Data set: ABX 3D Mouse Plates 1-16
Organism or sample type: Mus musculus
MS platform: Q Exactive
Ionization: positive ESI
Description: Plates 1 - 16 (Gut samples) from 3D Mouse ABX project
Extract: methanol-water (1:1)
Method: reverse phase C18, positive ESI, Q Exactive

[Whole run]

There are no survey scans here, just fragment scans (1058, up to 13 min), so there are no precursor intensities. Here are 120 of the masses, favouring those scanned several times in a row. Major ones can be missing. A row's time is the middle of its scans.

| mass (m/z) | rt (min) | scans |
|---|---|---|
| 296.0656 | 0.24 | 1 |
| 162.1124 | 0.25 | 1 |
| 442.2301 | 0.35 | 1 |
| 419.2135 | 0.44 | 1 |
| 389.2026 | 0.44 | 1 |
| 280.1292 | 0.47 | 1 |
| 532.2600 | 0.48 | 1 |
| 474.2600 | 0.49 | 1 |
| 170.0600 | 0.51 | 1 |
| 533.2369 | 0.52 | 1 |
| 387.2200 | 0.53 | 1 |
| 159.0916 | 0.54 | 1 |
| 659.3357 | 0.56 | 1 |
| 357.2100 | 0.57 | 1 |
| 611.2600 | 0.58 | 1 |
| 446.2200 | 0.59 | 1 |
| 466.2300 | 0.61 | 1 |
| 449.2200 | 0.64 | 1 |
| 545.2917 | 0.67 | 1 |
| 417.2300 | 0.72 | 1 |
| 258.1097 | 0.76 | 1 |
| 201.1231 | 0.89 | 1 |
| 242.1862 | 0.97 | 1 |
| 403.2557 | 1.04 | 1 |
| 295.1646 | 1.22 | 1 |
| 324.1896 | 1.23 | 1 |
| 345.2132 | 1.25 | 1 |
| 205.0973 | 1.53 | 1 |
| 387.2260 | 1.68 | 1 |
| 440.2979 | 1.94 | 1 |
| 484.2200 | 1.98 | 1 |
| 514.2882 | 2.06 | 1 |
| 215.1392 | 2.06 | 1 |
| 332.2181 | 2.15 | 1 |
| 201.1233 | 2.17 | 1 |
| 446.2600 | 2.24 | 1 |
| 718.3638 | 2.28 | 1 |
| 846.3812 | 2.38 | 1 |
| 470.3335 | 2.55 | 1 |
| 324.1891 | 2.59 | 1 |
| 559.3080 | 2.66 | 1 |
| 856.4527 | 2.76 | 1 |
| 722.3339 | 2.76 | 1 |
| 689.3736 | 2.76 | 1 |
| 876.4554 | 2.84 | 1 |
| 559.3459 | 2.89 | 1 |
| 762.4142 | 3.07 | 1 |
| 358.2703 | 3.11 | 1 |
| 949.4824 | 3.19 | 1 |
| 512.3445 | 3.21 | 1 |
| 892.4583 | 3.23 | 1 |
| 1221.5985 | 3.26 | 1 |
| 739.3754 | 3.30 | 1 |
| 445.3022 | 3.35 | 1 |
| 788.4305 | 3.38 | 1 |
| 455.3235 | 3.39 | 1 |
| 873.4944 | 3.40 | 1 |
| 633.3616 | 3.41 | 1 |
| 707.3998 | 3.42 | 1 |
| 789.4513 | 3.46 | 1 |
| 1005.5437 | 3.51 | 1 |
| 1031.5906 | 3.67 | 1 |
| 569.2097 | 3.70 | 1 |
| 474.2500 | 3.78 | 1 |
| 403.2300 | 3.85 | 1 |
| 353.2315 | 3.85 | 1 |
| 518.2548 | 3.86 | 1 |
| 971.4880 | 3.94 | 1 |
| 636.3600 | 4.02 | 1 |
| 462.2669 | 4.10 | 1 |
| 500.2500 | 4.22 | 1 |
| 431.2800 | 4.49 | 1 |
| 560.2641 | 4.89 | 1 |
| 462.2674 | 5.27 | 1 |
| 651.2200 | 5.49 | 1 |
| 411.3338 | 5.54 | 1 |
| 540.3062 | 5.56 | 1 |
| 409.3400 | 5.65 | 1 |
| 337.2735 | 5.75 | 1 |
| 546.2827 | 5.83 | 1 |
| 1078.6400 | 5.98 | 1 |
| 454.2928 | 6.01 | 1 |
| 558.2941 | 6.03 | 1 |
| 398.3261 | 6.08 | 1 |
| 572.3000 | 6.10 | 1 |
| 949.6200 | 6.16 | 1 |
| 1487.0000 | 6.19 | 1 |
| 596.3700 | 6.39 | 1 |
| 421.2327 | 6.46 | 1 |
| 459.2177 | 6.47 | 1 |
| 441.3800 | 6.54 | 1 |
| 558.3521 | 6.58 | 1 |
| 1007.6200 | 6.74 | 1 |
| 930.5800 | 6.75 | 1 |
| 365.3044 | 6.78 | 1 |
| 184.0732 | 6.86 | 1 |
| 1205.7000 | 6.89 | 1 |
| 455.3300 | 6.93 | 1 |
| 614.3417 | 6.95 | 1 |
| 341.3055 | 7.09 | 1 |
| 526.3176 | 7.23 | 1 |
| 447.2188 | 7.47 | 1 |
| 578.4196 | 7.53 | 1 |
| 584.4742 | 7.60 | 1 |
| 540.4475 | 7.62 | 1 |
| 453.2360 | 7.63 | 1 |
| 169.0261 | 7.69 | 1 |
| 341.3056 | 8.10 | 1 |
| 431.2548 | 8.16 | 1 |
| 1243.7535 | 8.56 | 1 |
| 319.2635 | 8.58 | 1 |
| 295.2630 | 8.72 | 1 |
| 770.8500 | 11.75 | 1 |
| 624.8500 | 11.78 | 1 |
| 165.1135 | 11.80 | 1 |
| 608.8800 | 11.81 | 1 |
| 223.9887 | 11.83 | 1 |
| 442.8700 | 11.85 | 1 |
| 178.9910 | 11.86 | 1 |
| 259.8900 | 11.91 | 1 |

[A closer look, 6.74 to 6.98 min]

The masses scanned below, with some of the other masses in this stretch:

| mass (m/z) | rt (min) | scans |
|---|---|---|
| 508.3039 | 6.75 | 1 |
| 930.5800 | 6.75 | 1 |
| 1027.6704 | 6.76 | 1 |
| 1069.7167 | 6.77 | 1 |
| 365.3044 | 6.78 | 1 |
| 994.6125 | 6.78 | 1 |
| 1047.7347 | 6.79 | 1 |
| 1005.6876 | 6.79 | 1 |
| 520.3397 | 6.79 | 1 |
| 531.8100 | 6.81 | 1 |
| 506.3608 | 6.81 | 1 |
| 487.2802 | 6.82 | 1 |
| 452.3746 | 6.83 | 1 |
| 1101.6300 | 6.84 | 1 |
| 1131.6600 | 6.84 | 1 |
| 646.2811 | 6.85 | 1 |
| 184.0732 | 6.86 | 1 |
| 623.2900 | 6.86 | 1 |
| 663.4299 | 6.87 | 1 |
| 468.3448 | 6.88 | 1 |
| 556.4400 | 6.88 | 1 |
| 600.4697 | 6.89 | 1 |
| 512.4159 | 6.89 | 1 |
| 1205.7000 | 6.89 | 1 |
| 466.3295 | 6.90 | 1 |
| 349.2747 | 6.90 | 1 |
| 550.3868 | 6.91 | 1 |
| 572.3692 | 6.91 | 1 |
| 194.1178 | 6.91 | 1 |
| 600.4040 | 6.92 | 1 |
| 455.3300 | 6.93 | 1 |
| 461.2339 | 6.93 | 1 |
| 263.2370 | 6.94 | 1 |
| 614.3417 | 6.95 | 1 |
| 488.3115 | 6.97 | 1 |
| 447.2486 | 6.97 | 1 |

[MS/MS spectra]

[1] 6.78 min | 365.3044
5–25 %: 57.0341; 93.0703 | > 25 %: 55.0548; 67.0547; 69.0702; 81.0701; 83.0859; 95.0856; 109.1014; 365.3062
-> Tentative composition C23H41O3+. May be an in-source fragment. (p = 0.74).
Peak formulas, by exact mass:
- 365.3062: precursor
- 109.1014: C8H13+
- 95.0856: C7H11+
- 93.0703: C7H9+
- 83.0859: C6H11+
- 81.0701: C6H9+
- 69.0702: C5H9+
- 67.0547: C5H7+
- 57.0341: C3H5O+
- 55.0548: C4H7+

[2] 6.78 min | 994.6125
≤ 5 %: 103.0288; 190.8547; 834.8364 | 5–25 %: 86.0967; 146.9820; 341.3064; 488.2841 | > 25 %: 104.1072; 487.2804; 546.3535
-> Fragments with one fitting formula: 104.1072 C5H14NO+, 86.0967 C5H12N+.

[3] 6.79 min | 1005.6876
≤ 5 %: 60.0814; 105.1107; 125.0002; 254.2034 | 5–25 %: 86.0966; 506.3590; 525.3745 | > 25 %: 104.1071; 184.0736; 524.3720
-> Fragments with one fitting formula: 104.1071 C5H14NO+, 86.0966 C5H12N+.

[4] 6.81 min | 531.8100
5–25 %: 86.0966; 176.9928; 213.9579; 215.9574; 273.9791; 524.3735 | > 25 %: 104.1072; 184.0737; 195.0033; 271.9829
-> Fragments with one fitting formula: 104.1072 C5H14NO+, 86.0966 C5H12N+.

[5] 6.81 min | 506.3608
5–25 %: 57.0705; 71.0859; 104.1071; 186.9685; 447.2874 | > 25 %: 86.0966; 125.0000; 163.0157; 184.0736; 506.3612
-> Probably LPC 18:0, C26H54NO7P, as [M+H-H2O]+. (p = 0.86).
Peak formulas, by exact mass:
- 506.3612: precursor
- 447.2874: C23H44O6P+ loss of C3H9N
- 184.0736: C5H15NO4P+
- 163.0157: C5H8O4P+
- 125.0000: C2H6O4P+
- 104.1071: C5H14NO+
- 86.0966: C5H12N+
- 71.0859: C5H11+
- 57.0705: C4H9+

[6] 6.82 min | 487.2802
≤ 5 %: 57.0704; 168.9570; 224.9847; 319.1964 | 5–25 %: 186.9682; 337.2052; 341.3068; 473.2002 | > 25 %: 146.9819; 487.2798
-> C23H45NaO7P+; most likely C23H45O7P as [M+Na]+. No structure assigned. This scan alone may not settle the call. (p = 0.74).
Chance of each structure for C23H45O7P [M+Na]+:
- CCCCCCCCCCCCCCCCCC(=O)OCC(O)COP1(=O)OCCO1 (in silico): 0.09
- C=COP(=O)(O)OCC(CO)OC(=O)CCCCCCCCCCCCCCCCC: 0.06
- something else: 0.85
Peak formulas, by exact mass:
- 487.2798: precursor
- 341.3068: C21H41O3+
- 146.9819: C2H5NaO4P+
- 57.0704: C4H9+

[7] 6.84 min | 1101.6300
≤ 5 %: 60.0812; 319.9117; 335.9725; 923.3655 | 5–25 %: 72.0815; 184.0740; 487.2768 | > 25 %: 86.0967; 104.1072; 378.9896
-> Tentatively the lipid LPS 19:0 (C25H50NO9P, [2M+Na]+). This ion alone may not settle the call. (p = 0.61).
Peak formulas, by exact mass:
- 104.1072: C5H14NO+
- 86.0967: C5H12N+
- 72.0815: C4H10N+
- 60.0812: C3H10N+

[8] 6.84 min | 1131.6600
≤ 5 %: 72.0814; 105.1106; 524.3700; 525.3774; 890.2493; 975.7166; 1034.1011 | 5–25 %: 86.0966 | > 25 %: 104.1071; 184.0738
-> Fragments with one fitting formula: 104.1071 C5H14NO+, 86.0966 C5H12N+.

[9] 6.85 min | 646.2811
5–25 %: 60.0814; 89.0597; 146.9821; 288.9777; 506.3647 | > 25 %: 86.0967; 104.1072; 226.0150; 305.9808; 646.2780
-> Fragments with one fitting formula: 104.1072 C5H14NO+, 89.0597 C4H9O2+, 86.0967 C5H12N+, 60.0814 C3H10N+.

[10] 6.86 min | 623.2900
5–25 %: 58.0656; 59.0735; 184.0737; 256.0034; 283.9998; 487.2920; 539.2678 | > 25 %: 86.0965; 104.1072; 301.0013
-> Fragments with one fitting formula: 104.1072 C5H14NO+, 86.0965 C5H12N+, 58.0656 C3H8N+.

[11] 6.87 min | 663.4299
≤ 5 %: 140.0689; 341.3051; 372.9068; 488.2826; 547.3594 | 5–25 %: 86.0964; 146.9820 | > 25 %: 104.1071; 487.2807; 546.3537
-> Fragments with one fitting formula: 104.1071 C5H14NO+, 86.0964 C5H12N+.

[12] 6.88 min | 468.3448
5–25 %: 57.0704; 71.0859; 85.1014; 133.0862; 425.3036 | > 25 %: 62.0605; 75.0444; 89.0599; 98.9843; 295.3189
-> Probably LPE O-18:0, C23H50NO6P, as [M+H]+. (p = 0.71).
Peak formulas, by exact mass:
- 425.3036: C21H46O6P+ loss of C2H5N
- 98.9843: H4O4P+
- 85.1014: C6H13+
- 75.0444: C3H7O2+
- 71.0859: C5H11+
- 62.0605: C2H8NO+
- 57.0704: C4H9+

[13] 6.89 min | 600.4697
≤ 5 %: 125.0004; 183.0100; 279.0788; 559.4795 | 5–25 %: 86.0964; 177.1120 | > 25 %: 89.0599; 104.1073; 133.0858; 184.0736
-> Fragments with one fitting formula: 133.0858 C6H13O3+, 104.1073 C5H14NO+, 89.0599 C4H9O2+, 86.0964 C5H12N+.

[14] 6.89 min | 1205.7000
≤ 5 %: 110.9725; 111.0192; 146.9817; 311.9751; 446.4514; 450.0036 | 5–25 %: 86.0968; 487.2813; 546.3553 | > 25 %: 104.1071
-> Fragments with one fitting formula: 104.1071 C5H14NO+, 86.0968 C5H12N+.

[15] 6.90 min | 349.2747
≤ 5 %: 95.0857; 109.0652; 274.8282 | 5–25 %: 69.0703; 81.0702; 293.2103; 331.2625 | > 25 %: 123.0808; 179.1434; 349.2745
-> [M+H]+ of C22H36O3; a weak lead is 12,15-Epoxy-13,14-dimethyleicosa-10,12,14-trienoic acid, CCCCCc1oc(C=CCCCCCCCCC(=O)O)c(C)c1C or something close to it. (p = 0.50).
Chance of each structure for C22H36O3 [M+H]+:
- 12,15-Epoxy-13,14-dimethyleicosa-10,12,14-trienoic acid, CCCCCc1oc(C=CCCCCCCCCC(=O)O)c(C)c1C: 0.38
- something else: 0.62
Peak formulas, by exact mass:
- 349.2745: precursor
- 331.2625: C22H35O2+ loss of H2O
- 179.1434: C12H19O+
- 123.0808: C8H11O+
- 109.0652: C7H9O+
- 95.0857: C7H11+
- 81.0702: C6H9+
- 69.0703: C5H9+

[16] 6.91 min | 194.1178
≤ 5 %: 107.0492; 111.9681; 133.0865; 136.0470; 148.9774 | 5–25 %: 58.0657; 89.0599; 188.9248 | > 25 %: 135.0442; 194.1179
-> [M]+ of C11H16NO2; best candidate, uncertain: (4-carboxyphenyl)methyl-trimethylazanium, C[N+](C)(C)Cc1ccc(C(=O)O)cc1. (p = 0.57).
Chance of each structure for C11H16NO2 [M]+:
- (4-carboxyphenyl)methyl-trimethylazanium, C[N+](C)(C)Cc1ccc(C(=O)O)cc1: 0.57
- (3-carboxyphenyl)methyl-trimethylazanium, C[N+](C)(C)Cc1cccc(C(=O)O)c1: 0.06
- something else: 0.37
Peak formulas, by exact mass:
- 194.1179: precursor
- 135.0442: C8H7O2+ loss of C3H9N
- 107.0492: C7H7O+ loss of C4H9NO
- 58.0657: C3H8N+

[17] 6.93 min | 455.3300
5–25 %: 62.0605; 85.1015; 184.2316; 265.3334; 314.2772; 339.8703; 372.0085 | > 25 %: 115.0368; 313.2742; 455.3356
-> Fragments with one fitting formula: 85.1015 C6H13+, 62.0605 C2H8NO+.

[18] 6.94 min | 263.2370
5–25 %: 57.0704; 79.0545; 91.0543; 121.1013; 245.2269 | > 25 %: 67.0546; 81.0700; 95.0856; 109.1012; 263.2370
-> The ion is C18H31O+. (p = 1.00). Likely class: Fatty Acyls.
Peak formulas, by exact mass:
- 263.2370: precursor
- 245.2269: C18H29+ loss of H2O
- 121.1013: C9H13+
- 109.1012: C8H13+
- 95.0856: C7H11+
- 91.0543: C7H7+
- 81.0700: C6H9+
- 79.0545: C6H7+
- 67.0546: C5H7+
- 57.0704: C4H9+

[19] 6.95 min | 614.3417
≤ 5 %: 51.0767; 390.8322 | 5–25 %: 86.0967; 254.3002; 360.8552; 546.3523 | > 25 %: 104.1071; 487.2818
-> Fragments with one fitting formula: 104.1071 C5H14NO+, 86.0967 C5H12N+.

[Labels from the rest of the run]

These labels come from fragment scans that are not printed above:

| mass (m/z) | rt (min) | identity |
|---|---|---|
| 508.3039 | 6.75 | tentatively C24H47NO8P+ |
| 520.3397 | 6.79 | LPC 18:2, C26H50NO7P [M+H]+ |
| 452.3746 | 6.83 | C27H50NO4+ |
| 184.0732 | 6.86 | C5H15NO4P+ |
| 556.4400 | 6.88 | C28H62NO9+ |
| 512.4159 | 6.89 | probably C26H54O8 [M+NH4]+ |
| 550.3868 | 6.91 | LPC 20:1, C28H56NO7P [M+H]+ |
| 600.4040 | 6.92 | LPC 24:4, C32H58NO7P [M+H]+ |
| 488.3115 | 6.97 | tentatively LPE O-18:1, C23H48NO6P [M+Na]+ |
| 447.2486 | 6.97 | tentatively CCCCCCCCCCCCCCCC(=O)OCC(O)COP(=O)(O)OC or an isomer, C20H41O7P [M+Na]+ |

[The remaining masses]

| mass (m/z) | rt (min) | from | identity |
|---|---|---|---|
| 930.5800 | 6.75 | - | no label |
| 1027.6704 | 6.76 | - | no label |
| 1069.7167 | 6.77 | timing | probably [2M+Na]+ of the molecule that gives 506.3608 (likely LPC 18:0) |
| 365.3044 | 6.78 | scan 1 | tentatively C23H41O3+ |
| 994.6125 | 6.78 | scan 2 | no label |
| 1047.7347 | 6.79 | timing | probably [2M+H]+ of the molecule that gives 506.3608 (likely LPC 18:0) |
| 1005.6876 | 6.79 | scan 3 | no label |
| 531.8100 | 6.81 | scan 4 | no label |
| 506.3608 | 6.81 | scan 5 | likely LPC 18:0, C26H54NO7P [M+H-H2O]+ |
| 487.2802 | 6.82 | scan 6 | probably C23H45O7P [M+Na]+ |
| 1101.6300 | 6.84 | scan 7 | tentatively LPS 19:0, C25H50NO9P [2M+Na]+ |
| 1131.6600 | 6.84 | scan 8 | no label |
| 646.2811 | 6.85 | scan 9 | no label |
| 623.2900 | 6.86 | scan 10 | no label |
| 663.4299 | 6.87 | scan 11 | no label |
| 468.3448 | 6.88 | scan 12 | likely LPE O-18:0, C23H50NO6P [M+H]+ |
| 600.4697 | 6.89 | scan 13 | no label |
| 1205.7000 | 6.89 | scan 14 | no label |
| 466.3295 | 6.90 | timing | probably [M+H]+ of the molecule that gives 488.3115 (tentatively LPE O-18:1) |
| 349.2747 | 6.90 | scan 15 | tentatively 12,15-Epoxy-13,14-dimethyleicosa-10,12,14-trienoic acid or an isomer, C22H36O3 [M+H]+ |
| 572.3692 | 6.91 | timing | probably [M+Na]+ of the molecule that gives 550.3868 (LPC 20:1) |
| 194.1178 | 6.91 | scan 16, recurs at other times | tentatively (4-carboxyphenyl)methyl-trimethylazanium, C11H16NO2 [M]+, usually a lab contaminant (perhaps background, or a peak's tail) |
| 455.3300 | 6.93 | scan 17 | no label |
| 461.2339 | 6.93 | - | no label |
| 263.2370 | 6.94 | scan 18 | C18H31O+ |
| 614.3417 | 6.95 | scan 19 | no label |

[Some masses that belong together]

- At 6.81 min, 3 masses probably come from one molecule, likely LPC 18:0 (C26H54NO7P): 506.3608 [M+H-H2O]+, 1047.7347 [2M+H]+ and 1069.7167 [2M+Na]+.
- At 6.91 min, 2 masses probably come from one molecule, LPC 20:1 (C28H56NO7P): 550.3868 [M+H]+ and 572.3692 [M+Na]+.
- At 6.97 min, 2 masses probably come from one molecule, tentatively LPE O-18:1 (C23H48NO6P): 488.3115 [M+Na]+ and 466.3295 [M+H]+.